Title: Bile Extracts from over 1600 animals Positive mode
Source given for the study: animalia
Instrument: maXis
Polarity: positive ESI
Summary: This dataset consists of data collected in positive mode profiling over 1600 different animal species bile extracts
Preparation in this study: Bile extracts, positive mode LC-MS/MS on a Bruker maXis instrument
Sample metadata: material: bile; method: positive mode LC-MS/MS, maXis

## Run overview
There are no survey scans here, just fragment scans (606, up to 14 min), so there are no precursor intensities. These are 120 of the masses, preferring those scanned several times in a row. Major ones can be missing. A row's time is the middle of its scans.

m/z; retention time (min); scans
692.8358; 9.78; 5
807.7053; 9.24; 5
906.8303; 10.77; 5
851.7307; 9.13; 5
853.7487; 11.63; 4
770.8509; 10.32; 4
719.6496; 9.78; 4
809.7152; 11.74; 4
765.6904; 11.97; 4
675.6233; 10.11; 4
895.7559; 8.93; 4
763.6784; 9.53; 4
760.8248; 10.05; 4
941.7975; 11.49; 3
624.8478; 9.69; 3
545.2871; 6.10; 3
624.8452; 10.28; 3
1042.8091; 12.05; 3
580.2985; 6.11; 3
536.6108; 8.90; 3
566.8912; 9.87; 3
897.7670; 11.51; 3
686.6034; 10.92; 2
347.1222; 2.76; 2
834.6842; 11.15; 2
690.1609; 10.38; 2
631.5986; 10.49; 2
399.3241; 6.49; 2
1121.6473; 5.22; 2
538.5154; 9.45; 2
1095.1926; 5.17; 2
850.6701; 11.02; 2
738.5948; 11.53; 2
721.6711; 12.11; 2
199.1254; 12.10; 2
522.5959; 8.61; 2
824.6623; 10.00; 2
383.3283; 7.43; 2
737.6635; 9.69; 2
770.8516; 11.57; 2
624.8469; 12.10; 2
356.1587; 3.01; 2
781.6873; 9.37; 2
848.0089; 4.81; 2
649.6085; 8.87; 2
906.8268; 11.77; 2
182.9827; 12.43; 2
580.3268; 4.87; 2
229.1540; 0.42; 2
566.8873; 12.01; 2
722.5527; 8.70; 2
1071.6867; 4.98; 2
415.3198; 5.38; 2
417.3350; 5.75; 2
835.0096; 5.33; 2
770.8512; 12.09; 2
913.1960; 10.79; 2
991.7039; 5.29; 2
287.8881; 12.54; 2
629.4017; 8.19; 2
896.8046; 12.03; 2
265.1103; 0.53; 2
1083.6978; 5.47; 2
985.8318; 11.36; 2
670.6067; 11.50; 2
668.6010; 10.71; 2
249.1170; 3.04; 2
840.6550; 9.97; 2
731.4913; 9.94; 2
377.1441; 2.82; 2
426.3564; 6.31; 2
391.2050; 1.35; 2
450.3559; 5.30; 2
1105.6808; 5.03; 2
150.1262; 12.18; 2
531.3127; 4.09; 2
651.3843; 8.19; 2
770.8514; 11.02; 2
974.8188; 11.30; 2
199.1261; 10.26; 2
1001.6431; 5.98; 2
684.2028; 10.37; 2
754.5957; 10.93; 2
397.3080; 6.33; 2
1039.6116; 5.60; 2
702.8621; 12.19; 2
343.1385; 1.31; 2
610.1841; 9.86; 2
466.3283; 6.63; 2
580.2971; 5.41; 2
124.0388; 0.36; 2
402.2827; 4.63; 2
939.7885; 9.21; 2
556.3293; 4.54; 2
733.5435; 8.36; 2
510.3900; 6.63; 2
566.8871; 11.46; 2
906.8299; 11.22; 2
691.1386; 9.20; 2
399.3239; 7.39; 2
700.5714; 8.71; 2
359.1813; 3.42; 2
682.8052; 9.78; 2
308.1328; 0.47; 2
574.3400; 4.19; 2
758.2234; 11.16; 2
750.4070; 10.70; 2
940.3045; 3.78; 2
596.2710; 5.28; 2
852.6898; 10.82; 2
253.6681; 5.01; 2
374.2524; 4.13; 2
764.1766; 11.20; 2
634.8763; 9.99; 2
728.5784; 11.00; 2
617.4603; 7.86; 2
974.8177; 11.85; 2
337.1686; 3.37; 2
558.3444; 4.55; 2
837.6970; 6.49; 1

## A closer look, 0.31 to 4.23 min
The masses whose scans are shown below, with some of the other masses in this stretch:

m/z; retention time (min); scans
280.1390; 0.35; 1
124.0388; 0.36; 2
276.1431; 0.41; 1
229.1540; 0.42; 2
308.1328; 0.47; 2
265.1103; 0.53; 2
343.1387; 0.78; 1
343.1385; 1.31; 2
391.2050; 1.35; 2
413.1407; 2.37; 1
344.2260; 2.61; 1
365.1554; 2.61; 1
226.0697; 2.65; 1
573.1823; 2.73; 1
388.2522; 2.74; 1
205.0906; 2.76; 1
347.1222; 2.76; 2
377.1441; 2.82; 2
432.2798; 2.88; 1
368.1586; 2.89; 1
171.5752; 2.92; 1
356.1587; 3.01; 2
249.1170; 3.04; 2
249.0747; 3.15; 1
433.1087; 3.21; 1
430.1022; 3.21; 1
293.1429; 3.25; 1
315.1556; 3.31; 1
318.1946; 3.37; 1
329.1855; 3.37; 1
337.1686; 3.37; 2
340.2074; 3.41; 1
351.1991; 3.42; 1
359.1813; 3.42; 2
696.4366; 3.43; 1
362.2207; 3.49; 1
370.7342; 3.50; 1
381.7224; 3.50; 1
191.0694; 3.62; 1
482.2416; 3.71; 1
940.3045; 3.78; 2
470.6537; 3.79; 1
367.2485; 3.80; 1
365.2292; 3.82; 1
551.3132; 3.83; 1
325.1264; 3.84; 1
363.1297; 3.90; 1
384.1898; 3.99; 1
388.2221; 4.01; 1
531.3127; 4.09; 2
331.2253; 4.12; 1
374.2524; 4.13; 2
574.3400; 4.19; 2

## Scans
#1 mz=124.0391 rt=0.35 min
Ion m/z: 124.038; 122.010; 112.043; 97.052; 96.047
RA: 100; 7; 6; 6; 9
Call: Ion formula probably C6H6NO2+.

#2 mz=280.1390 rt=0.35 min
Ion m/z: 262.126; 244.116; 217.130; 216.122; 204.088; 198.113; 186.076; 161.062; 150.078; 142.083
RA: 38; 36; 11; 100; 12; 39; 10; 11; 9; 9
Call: [M+H]+ of C11H21NO7, probably CC(C)C(NC(C=O)C(O)C(O)C(O)CO)C(=O)O.
Ranked candidates for C11H21NO7 [M+H]+:
CC(C)C(NC(C=O)C(O)C(O)C(O)CO)C(=O)O, p=78%
CC(C)C(NCC(=O)C(O)C(O)C(O)CO)C(=O)O, p=10%
N-(1-deoxy-fructopyranos-1-yl)-valine betaine, CC(C)C(NCC1(O)OCC(O)C(O)C1O)C(=O)O, p=4%
something else, p=8%
Peak assignments:
186.076: C8H12NO4+
198.113: C10H16NO3+
204.088: C8H14NO5+ loss of C3H8O2
216.122: C10H18NO4+ loss of CH2O2 + H2O
244.116: C11H18NO5+ loss of 2 H2O
262.126: C11H20NO6+ loss of H2O

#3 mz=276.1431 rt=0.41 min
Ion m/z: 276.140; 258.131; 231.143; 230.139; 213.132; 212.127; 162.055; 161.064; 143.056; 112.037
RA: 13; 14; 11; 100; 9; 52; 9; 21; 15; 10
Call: Ion formula probably C12H22NO6+. Class: Carboxylic acids and derivatives.
Peak assignments:
162.055: C9H8NO2+
212.127: C11H18NO3+ loss of CH2O2 + H2O
230.139: C11H20NO4+ loss of CH2O2
258.131: C12H20NO5+ loss of H2O

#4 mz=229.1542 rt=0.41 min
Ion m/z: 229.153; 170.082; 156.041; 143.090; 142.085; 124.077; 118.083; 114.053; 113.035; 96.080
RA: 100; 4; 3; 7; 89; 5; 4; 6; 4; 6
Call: [M+H]+ of C11H20N2O3; best candidate, uncertain: Tmap, CC(C(=O)N1CCCC1C(=O)[O-])[N+](C)(C)C. This scan alone may not settle the call.
Ranked candidates for C11H20N2O3 [M+H]+:
Tmap, CC(C(=O)N1CCCC1C(=O)[O-])[N+](C)(C)C, p=67%
something else, p=33%
Peak assignments:
96.080: C6H10N+
113.035: C4H5N2O2+
114.053: C5H8NO2+
142.085: C7H12NO2+ loss of C4H9NO
170.082: C8H12NO3+ loss of C3H9N
229.153: precursor

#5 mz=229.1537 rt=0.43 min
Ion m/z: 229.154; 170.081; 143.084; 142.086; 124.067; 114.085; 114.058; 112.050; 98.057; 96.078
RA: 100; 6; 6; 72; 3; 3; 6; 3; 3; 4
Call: [M]+ of C11H21N2O3; best candidate, uncertain: Tmap, CC(C(=O)N1CCCC1C(=O)[O-])[N+](C)(C)C. This scan alone may not settle the call.
Ranked candidates for C11H20N2O3 [M]+:
Tmap, CC(C(=O)N1CCCC1C(=O)[O-])[N+](C)(C)C, p=63%
something else, p=37%
Peak assignments:
142.086: C7H12NO2+ loss of C4H9NO
170.081: C8H12NO3+ loss of C3H9N
229.154: precursor

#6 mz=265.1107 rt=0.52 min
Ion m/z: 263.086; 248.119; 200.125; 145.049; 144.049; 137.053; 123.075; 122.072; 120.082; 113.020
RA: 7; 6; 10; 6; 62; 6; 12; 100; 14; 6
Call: The ion is C12H17N4OS+. Class: Diazines.
Peak assignments:
120.082: C8H10N+
122.072: C6H8N3+
144.049: C6H10NOS+

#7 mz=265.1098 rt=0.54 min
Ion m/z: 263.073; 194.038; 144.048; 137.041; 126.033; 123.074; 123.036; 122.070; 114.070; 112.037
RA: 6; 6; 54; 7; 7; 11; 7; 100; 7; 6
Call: Ion formula probably C12H17N4OS+. Class: Diazines.
Peak assignments:
122.070: C6H8N3+
137.041: C8H9S+
144.048: C6H10NOS+
194.038: C8H8N3OS+ loss of C4H9N

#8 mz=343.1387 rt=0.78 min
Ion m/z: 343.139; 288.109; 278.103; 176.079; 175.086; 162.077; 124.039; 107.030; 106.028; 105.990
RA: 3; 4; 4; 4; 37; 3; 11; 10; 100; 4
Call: [M+H]+ of C17H18N4O4; a weak lead is 2,5-bis(pyridine-3-carbonylamino)pentanoic acid, O=C(NCCCC(NC(=O)c1cccnc1)C(=O)O)c1cccnc1 or something close to it.
Ranked candidates for C17H18N4O4 [M+H]+:
2,5-bis(pyridine-3-carbonylamino)pentanoic acid, O=C(NCCCC(NC(=O)c1cccnc1)C(=O)O)c1cccnc1, p=38%
something else, p=62%
Peak assignments:
106.028: C6H4NO+
124.039: C6H6NO2+
175.086: C10H11N2O+
343.139: precursor

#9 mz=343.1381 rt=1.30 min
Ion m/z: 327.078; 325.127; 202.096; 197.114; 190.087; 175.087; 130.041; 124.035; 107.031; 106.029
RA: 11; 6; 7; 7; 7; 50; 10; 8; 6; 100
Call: [M+H]+ of C17H18N4O4; best candidate, uncertain: 2,5-bis(pyridine-3-carbonylamino)pentanoic acid, O=C(NCCCC(NC(=O)c1cccnc1)C(=O)O)c1cccnc1. This scan alone may not settle the call.
Ranked candidates for C17H18N4O4 [M+H]+:
2,5-bis(pyridine-3-carbonylamino)pentanoic acid, O=C(NCCCC(NC(=O)c1cccnc1)C(=O)O)c1cccnc1, p=63%
something else, p=37%
Peak assignments:
106.029: C6H4NO+
175.087: C10H11N2O+
190.087: C11H12NO2+
202.096: C11H12N3O+
325.127: C17H17N4O3+ loss of H2O

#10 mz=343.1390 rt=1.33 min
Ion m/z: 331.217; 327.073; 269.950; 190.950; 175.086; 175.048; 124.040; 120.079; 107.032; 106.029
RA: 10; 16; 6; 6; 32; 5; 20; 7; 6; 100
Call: [M+H]+ of C17H18N4O4; best candidate, uncertain: 2,5-bis(pyridine-3-carbonylamino)pentanoic acid, O=C(NCCCC(NC(=O)c1cccnc1)C(=O)O)c1cccnc1. This scan alone may not settle the call.
Ranked candidates for C17H18N4O4 [M+H]+:
2,5-bis(pyridine-3-carbonylamino)pentanoic acid, O=C(NCCCC(NC(=O)c1cccnc1)C(=O)O)c1cccnc1, p=64%
something else, p=36%
Peak assignments:
106.029: C6H4NO+
120.079: C8H10N+
124.040: C6H6NO2+
175.086: C10H11N2O+

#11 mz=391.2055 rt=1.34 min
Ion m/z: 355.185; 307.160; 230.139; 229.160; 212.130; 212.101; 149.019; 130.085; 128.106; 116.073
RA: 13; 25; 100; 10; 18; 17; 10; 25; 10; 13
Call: C17H31N2O8+; most likely C17H30N2O8 as [M+H]+. No structure assigned. Class: Carboxylic acids and derivatives. This scan alone may not settle the call.
Ranked candidates for C17H30N2O8 [M+H]+:
CC(C)CC(NCC(=O)C(O)C(O)C(O)CO)C(=O)N1CCCC1C(=O)O (in silico), p=14%
something else, p=86%
Peak assignments:
128.106: C7H14NO+
130.085: C6H12NO2+
149.019: C3H5N2O5+
229.160: C16H21O+
230.139: C11H20NO4+
355.185: C17H27N2O6+ loss of 2 H2O

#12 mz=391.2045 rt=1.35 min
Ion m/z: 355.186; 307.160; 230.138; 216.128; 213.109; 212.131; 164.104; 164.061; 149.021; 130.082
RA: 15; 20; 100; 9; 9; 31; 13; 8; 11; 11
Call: C17H31N2O8+; most likely C17H30N2O8 as [M+H]+. No structure assigned. This scan alone may not settle the call.
Ranked candidates for C17H30N2O8 [M+H]+:
CC(C)CC(NCC(=O)C(O)C(O)C(O)CO)C(=O)N1CCCC1C(=O)O (in silico), p=10%
CCC(C)C(NCC(=O)C(O)C(O)C(O)CO)C(=O)N1CCCC1C(=O)O (in silico), p=3%
something else, p=87%
Peak assignments:
213.109: C6H17N2O6+
230.138: C11H20NO4+
355.186: C17H27N2O6+ loss of 2 H2O

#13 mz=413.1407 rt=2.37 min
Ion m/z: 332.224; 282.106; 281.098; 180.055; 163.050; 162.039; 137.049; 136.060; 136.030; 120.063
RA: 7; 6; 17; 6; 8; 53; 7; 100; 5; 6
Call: [M+H]+ of C15H20N6O8, probably N6-Threonylcarbamoyladenosine, CC(O)C(NC(=O)Nc1ncnc2c1ncn2C1OC(CO)C(O)C1O)C(=O)O.
Ranked candidates for C15H20N6O8 [M+H]+:
N6-Threonylcarbamoyladenosine, CC(O)C(NC(=O)Nc1ncnc2c1ncn2C1OC(CO)C(O)C1O)C(=O)O, p=73%
something else, p=27%
Peak assignments:
162.039: C5H8NO5+
163.050: C8H7N2O2+
180.055: C11H6N3+

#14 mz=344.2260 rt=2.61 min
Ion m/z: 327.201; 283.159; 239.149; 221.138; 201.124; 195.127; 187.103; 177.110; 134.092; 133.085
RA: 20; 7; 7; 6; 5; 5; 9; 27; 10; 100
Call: [M+NH4]+ of C14H30O8; best candidate, uncertain: heptaethylene glycol, OCCOCCOCCOCCOCCOCCOCCO. This scan alone may not settle the call.
Ranked candidates for C14H30O8 [M+NH4]+:
heptaethylene glycol, OCCOCCOCCOCCOCCOCCOCCO, p=54%
something else, p=46%
Peak assignments:
133.085: C6H13O3+
177.110: C8H17O4+
239.149: C10H23O6+
327.201: C14H31O8+ loss of NH3

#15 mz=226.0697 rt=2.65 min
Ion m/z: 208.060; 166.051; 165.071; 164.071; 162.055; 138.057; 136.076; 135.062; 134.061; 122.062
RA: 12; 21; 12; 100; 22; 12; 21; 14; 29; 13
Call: Ion formula probably C10H12NO5+.
Peak assignments:
134.061: C8H8NO+ loss of C2H4O4
136.076: C8H10NO+ loss of C2H2O4
162.055: C9H8NO2+ loss of CH2O2 + H2O
164.071: C9H10NO2+ loss of CH2O3
166.051: C8H8NO3+ loss of C2H4O2
208.060: C10H10NO4+ loss of H2O

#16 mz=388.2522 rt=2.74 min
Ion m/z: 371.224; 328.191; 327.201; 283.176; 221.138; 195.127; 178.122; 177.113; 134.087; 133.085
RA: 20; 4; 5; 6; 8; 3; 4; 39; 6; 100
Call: [M+NH4]+ of C16H34O9, probably Octaethylene glycol, OCCOCCOCCOCCOCCOCCOCCOCCO.
Ranked candidates for C16H34O9 [M+NH4]+:
Octaethylene glycol, OCCOCCOCCOCCOCCOCCOCCOCCO, p=89%
something else, p=11%
Peak assignments:
133.085: C6H13O3+ (piece *CCOCCOCCO)
177.113: C8H17O4+ (piece *CCOCCOCCOCCO)
283.176: C12H27O7+ (piece *OCCOCCOCCOCCOCCOCCO)
327.201: C14H31O8+ (piece *OCCOCCOCCOCCOCCOCCOCCO)
371.224: C16H35O9+ loss of NH3

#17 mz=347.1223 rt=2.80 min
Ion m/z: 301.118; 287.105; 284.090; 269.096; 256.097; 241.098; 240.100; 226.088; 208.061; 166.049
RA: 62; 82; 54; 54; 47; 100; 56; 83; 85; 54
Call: C17H19N2O6+; most likely C17H18N2O6 as [M+H]+. No structure assigned.
Peak assignments:
166.049: C8H8NO3+
208.061: C10H10NO4+
226.088: C14H12NO2+
241.098: C14H13N2O2+
256.097: C15H14NO3+ loss of C2H5NO3
284.090: C16H14NO4+ loss of CH5NO2
301.118: C16H17N2O4+ loss of CH2O2

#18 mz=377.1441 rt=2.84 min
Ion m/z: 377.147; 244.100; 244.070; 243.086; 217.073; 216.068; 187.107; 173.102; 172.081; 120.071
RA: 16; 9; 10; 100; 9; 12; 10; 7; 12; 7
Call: [M+H]+ of C17H20N4O6; best candidate, uncertain: Riboflavin, Cc1cc2nc3c(=O)[nH]c(=O)nc-3n(CC(O)C(O)C(O)CO)c2cc1C. Class: Pteridines and derivatives.
Ranked candidates for C17H20N4O6 [M+H]+:
Riboflavin, Cc1cc2nc3c(=O)[nH]c(=O)nc-3n(CC(O)C(O)C(O)CO)c2cc1C, p=66%
Cc1cc2nc3[nH]c(=O)n(CC(O)C(O)C(O)CO)c(=O)c3nc2cc1C, p=8%
Cc1cc2nc(-c3nnco3)c(=O)n(CC(O)C(O)C(O)CO)c2cc1C, p=8%
Cc1cccc2c1nc1c(=O)n(C)c(=O)nc-1n2CC(O)C(O)C(O)CO, p=4%
something else, p=14%
Peak assignments:
173.102: C6H13N4O2+
187.107: C8H15N2O3+
244.070: C12H10N3O3+
377.147: precursor

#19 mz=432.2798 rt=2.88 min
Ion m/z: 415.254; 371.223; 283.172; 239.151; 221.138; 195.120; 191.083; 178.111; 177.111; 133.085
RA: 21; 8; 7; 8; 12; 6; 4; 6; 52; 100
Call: [M+NH4]+ of C18H38O10, probably Nonaethylene glycol, OCCOCCOCCOCCOCCOCCOCCOCCOCCO. Class: Organooxygen compounds.
Ranked candidates for C18H38O10 [M+NH4]+:
Nonaethylene glycol, OCCOCCOCCOCCOCCOCCOCCOCCOCCO, p=88%
something else, p=12%
Peak assignments:
133.085: C6H13O3+ (piece *CCOCCOCCO)
177.111: C8H17O4+ (piece *CCOCCOCCOCCO)
221.138: C10H21O5+ (piece *CCOCCOCCOCCOCCO)
415.254: C18H39O10+ loss of NH3

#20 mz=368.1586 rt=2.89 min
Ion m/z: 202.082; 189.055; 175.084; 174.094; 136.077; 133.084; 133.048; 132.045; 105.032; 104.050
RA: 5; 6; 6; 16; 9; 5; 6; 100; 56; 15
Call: Ion formula probably C20H22N3O4+.
Peak assignments:
104.050: C7H6N+
132.045: C8H6NO+
136.077: C8H10NO+
189.055: C11H9O3+
202.082: C7H12N3O4+

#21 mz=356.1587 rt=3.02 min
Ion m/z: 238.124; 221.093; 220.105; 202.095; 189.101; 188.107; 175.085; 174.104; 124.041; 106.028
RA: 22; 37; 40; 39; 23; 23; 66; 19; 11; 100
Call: C19H22N3O4+; most likely C19H21N3O4 as [M+H]+. No structure assigned.
Peak assignments:
106.028: C6H4NO+
175.085: C10H11N2O+
188.107: C12H14NO+
189.101: C11H13N2O+
221.093: C11H13N2O3+
238.124: C16H16NO+

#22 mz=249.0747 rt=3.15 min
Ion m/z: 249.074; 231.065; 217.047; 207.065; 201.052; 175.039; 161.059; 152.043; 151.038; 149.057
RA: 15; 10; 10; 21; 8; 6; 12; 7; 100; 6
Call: C13H13O5+; most likely C13H12O5 as [M+H]+. No structure assigned.
Ranked candidates for C13H12O5 [M+H]+:
Aloenin aglycone, COc1cc(-c2c(C)cc(O)cc2O)oc(=O)c1, p=28%
6-(2,6-dimethoxyphenyl)-4-hydroxypyran-2-one, COc1cccc(OC)c1-c1cc(O)cc(=O)o1, p=5%
something else, p=67%
Peak assignments:
151.038: C8H7O3+ loss of C5H6O2
161.059: C10H9O2+ loss of C3H4O3
175.039: C10H7O3+ loss of C3H6O2
207.065: C11H11O4+ loss of C2H2O
231.065: C13H11O4+ loss of H2O
249.074: precursor

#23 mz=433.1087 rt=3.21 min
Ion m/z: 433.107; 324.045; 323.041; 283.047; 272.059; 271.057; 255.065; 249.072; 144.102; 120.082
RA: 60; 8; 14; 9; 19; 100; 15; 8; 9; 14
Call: Precursor loses C6H10O5 to 271.057. Small ions: 120.082 C8H10N+. Formula candidates: C16H21N2O12+ 0.17. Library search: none.

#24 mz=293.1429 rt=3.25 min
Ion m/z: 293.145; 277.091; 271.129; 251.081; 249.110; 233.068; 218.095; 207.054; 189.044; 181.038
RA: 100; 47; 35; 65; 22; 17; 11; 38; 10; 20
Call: Reads as calcium adduct ion (CaC15H25O3+).

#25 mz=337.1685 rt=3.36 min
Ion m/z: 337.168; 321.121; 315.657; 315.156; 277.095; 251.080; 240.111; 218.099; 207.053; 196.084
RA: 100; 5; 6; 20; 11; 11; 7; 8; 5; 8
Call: Reads as calcium adduct ion (CaC17H29O4+).

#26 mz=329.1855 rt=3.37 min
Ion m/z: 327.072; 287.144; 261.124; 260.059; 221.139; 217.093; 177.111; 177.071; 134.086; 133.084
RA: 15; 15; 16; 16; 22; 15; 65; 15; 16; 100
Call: Ion formula probably C19H25N2O3+. This scan alone may not settle the call. Much of the strong signal is not assigned to this ion.

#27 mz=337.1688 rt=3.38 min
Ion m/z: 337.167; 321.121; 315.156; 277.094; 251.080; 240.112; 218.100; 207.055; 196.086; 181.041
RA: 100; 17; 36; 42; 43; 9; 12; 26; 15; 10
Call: Reads as calcium adduct ion (CaC17H29O4+).

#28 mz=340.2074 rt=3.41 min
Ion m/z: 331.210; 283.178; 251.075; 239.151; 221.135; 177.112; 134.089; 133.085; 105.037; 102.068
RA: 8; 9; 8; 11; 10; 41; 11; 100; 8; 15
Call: Formula: undetermined. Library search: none.

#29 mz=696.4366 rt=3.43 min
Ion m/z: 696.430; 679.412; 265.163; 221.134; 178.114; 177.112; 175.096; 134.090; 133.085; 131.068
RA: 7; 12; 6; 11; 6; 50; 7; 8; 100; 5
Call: [M+NH4]+ of C30H62O16; best candidate, uncertain: HO-PEG15-OH, OCCOCCOCCOCCOCCOCCOCCOCCOCCOCCOCCOCCOCCOCCOCCO. Class: Organooxygen compounds.
Ranked candidates for C30H62O16 [M+NH4]+:
HO-PEG15-OH, OCCOCCOCCOCCOCCOCCOCCOCCOCCOCCOCCOCCOCCOCCOCCO, p=69%
something else, p=31%
Peak assignments:
133.085: C6H13O3+
175.096: C8H15O4+
177.112: C8H17O4+
221.134: C17H17+
265.163: C12H25O6+
679.412: C30H63O16+ loss of NH3
696.430: precursor

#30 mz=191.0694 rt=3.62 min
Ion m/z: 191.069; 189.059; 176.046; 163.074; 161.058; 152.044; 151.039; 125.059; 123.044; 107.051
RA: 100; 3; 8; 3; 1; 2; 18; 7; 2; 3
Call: [M+H]+ of C11H10O3; best candidate, uncertain: Altechromone A, Cc1cc(=O)c2c(C)cc(O)cc2o1. Class: Benzopyrans.
Ranked candidates for C11H10O3 [M+H]+:
Altechromone A, Cc1cc(=O)c2c(C)cc(O)cc2o1, p=51%
7-Hydroxy-3,5-dimethyl-1H-isochromen-1-one, Cc1cc2c(C)cc(O)cc2c(=O)o1, p=7%
6-hydroxy-2,7-dimethylchromen-4-one, Cc1cc(=O)c2cc(O)c(C)cc2o1, p=7%
7-hydroxy-2,8-dimethylchromen-4-one, Cc1cc(=O)c2ccc(O)c(C)c2o1, p=7%
something else, p=28%
Peak assignments:
123.044: C7H7O2+ loss of C4H4O
125.059: C7H9O2+ loss of C4H2O
151.039: C8H7O3+ loss of C3H4
161.058: C10H9O2+ loss of CH2O
163.074: C10H11O2+ loss of CO
191.069: precursor

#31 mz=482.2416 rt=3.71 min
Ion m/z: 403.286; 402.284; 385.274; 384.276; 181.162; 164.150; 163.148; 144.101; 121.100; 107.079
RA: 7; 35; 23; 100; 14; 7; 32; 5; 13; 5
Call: Precursor loses SO3 to 402.284. Small ions: 163.148 C12H19+. Formula: undetermined. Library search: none.

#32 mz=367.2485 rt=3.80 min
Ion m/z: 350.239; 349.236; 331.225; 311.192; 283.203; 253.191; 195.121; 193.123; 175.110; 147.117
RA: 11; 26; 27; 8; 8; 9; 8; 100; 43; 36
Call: Ion formula probably C21H35O5+.
Peak assignments:
147.117: C11H15+
175.110: C12H15O+
193.123: C12H17O2+
195.121: C8H19O5+
283.203: C20H27O+
331.225: C21H31O3+ loss of 2 H2O
349.236: C21H33O4+ loss of H2O

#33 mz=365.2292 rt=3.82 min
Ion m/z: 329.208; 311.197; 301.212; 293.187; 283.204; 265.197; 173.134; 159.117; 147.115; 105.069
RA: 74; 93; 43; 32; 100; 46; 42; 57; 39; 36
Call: Ion formula probably C21H33O5+.
Peak assignments:
105.069: C8H9+
159.117: C12H15+
265.197: C20H25+
283.204: C20H27O+
293.187: C21H25O+
311.197: C21H27O2+ loss of 3 H2O
329.208: C21H29O3+ loss of 2 H2O

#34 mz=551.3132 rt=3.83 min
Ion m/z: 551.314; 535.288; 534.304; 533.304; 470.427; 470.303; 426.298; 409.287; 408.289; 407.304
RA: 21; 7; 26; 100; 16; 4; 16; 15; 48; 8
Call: The ion is C29H47N2O6S+.
Peak assignments:
407.304: C27H39N2O+
426.298: C27H40NO3+
533.304: C29H45N2O5S+ loss of H2O

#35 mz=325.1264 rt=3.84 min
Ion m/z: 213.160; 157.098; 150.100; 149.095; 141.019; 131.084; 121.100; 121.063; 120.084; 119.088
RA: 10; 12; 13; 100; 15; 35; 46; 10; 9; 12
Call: Ion formula probably C16H21O7+.
Peak assignments:
121.100: C9H13+
131.084: C10H11+
141.019: C6H5O4+
149.095: C10H13O+

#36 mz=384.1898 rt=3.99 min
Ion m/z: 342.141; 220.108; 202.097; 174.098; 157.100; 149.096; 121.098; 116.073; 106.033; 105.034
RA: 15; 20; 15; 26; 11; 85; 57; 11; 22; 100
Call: Ion formula probably C24H27NNaO2+. Another ion of the same compound would help confirm this.
Peak assignments:
105.034: C7H5O+
149.096: C10H13O+
220.108: C14H15NNa+

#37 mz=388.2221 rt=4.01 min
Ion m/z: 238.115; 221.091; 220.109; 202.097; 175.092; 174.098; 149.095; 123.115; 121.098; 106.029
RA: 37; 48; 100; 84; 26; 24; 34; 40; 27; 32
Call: Ion formula probably C22H26N7+. Another ion of the same compound would help confirm this. Much of the strong signal is not assigned to this ion.

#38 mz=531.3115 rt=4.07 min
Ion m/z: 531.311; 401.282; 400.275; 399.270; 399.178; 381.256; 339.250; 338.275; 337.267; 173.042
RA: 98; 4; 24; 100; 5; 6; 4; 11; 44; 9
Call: C26H47N2O7S+; most likely C26H43NO7S as [M+NH4]+. No structure assigned. Class: Steroids and steroid derivatives. This scan alone may not settle the call.
Peak assignments:
399.270: C21H39N2O3S+
531.311: precursor

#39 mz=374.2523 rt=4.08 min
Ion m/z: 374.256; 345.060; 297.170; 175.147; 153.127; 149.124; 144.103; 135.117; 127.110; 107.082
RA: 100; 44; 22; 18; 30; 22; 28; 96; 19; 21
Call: Small ions: 135.117 C10H15+. Formula: undetermined. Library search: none.

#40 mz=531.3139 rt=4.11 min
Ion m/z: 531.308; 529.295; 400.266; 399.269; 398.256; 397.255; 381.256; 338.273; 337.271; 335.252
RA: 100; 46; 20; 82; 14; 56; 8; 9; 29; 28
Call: C26H47N2O7S+; most likely C26H43NO7S as [M+NH4]+. No structure assigned. This scan alone may not settle the call.
Peak assignments:
399.269: C21H39N2O3S+
531.308: precursor

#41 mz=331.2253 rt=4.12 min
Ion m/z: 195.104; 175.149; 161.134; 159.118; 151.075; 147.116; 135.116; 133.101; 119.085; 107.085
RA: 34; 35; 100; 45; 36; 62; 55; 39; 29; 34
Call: Ion formula probably C21H31O3+.
Peak assignments:
107.085: C8H11+
119.085: C9H11+
133.101: C10H13+
135.116: C10H15+
147.116: C11H15+
151.075: C9H11O2+
159.118: C12H15+
175.149: C13H19+

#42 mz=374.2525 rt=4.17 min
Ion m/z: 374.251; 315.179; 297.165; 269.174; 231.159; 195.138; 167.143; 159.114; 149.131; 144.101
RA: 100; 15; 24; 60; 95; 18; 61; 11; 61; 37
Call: Precursor loses C3H9N to 315.179. Formula: undetermined. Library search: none.

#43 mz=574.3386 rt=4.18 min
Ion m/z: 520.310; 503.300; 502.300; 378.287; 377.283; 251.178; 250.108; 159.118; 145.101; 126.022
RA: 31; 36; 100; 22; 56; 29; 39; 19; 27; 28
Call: C29H52NO8S+; most likely C29H51NO8S as [M+H]+. No structure assigned.
Peak assignments:
126.022: C2H8NO3S+
145.101: C11H13+
159.118: C12H15+
251.178: C19H23+
502.300: C29H44NO4S+
503.300: C26H47O7S+ loss of C3H5NO
520.310: C29H46NO5S+ loss of 3 H2O

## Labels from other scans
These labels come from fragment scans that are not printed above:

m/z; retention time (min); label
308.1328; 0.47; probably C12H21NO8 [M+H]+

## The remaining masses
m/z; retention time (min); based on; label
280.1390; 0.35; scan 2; likely CC(C)C(NC(C=O)C(O)C(O)C(O)CO)C(=O)O, C11H21NO7 [M+H]+
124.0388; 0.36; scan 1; tentatively C6H6NO2+
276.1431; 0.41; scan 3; tentatively C12H22NO6+
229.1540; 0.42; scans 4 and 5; tentatively Tmap, C11H20N2O3 [M+H]+
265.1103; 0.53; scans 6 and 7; C12H17N4OS+
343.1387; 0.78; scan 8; tentatively 2,5-bis(pyridine-3-carbonylamino)pentanoic acid or an isomer, C17H18N4O4 [M+H]+
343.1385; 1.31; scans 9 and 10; tentatively 2,5-bis(pyridine-3-carbonylamino)pentanoic acid, C17H18N4O4 [M+H]+
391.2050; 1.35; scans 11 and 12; probably C17H30N2O8 [M+H]+
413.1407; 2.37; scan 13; likely N6-Threonylcarbamoyladenosine, C15H20N6O8 [M+H]+
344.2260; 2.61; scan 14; tentatively heptaethylene glycol, C14H30O8 [M+NH4]+, usually a lab contaminant
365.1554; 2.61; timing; probably [M+K]+ of the molecule that gives 344.2260 (tentatively heptaethylene glycol), usually a lab contaminant
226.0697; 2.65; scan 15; tentatively C10H12NO5+
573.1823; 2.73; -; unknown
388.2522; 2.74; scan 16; likely Octaethylene glycol, C16H34O9 [M+NH4]+, usually a lab contaminant
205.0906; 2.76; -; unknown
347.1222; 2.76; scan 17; probably C17H18N2O6 [M+H]+
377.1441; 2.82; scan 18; tentatively Riboflavin, C17H20N4O6 [M+H]+
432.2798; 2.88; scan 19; likely Nonaethylene glycol, C18H38O10 [M+NH4]+, usually a lab contaminant
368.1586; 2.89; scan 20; tentatively C20H22N3O4+
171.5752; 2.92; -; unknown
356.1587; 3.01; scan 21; probably C19H21N3O4 [M+H]+
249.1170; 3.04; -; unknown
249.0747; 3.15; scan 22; probably C13H12O5 [M+H]+
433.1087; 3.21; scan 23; unknown
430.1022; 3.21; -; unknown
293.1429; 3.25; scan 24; probably a calcium adduct ion
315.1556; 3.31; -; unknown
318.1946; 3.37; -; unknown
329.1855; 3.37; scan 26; tentatively C19H25N2O3+ (the spectrum may be mixed)
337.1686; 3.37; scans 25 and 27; probably a calcium adduct ion
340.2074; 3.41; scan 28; unknown
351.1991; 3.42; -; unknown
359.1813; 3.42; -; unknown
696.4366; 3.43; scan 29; tentatively HO-PEG15-OH, C30H62O16 [M+NH4]+, usually a lab contaminant
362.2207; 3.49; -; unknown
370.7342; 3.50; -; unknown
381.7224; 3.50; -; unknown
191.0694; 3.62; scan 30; tentatively Altechromone A, C11H10O3 [M+H]+
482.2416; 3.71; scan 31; unknown
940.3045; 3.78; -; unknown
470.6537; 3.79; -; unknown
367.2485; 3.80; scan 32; tentatively C21H35O5+
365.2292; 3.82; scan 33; tentatively C21H33O5+
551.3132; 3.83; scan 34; C29H47N2O6S+
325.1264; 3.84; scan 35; tentatively C16H21O7+
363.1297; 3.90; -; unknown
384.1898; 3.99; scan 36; tentatively C24H27NNaO2+
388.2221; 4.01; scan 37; tentatively C22H26N7+ (the spectrum may be mixed)
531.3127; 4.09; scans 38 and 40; probably C26H43NO7S [M+NH4]+
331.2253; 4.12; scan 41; tentatively C21H31O3+
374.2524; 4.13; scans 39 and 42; unknown
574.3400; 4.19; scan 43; probably C29H51NO8S [M+H]+

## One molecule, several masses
- At 2.61 min, 2 masses probably come from one molecule, tentatively heptaethylene glycol (C14H30O8), usually a lab contaminant: 344.2260 [M+NH4]+ and 365.1554 [M+K]+.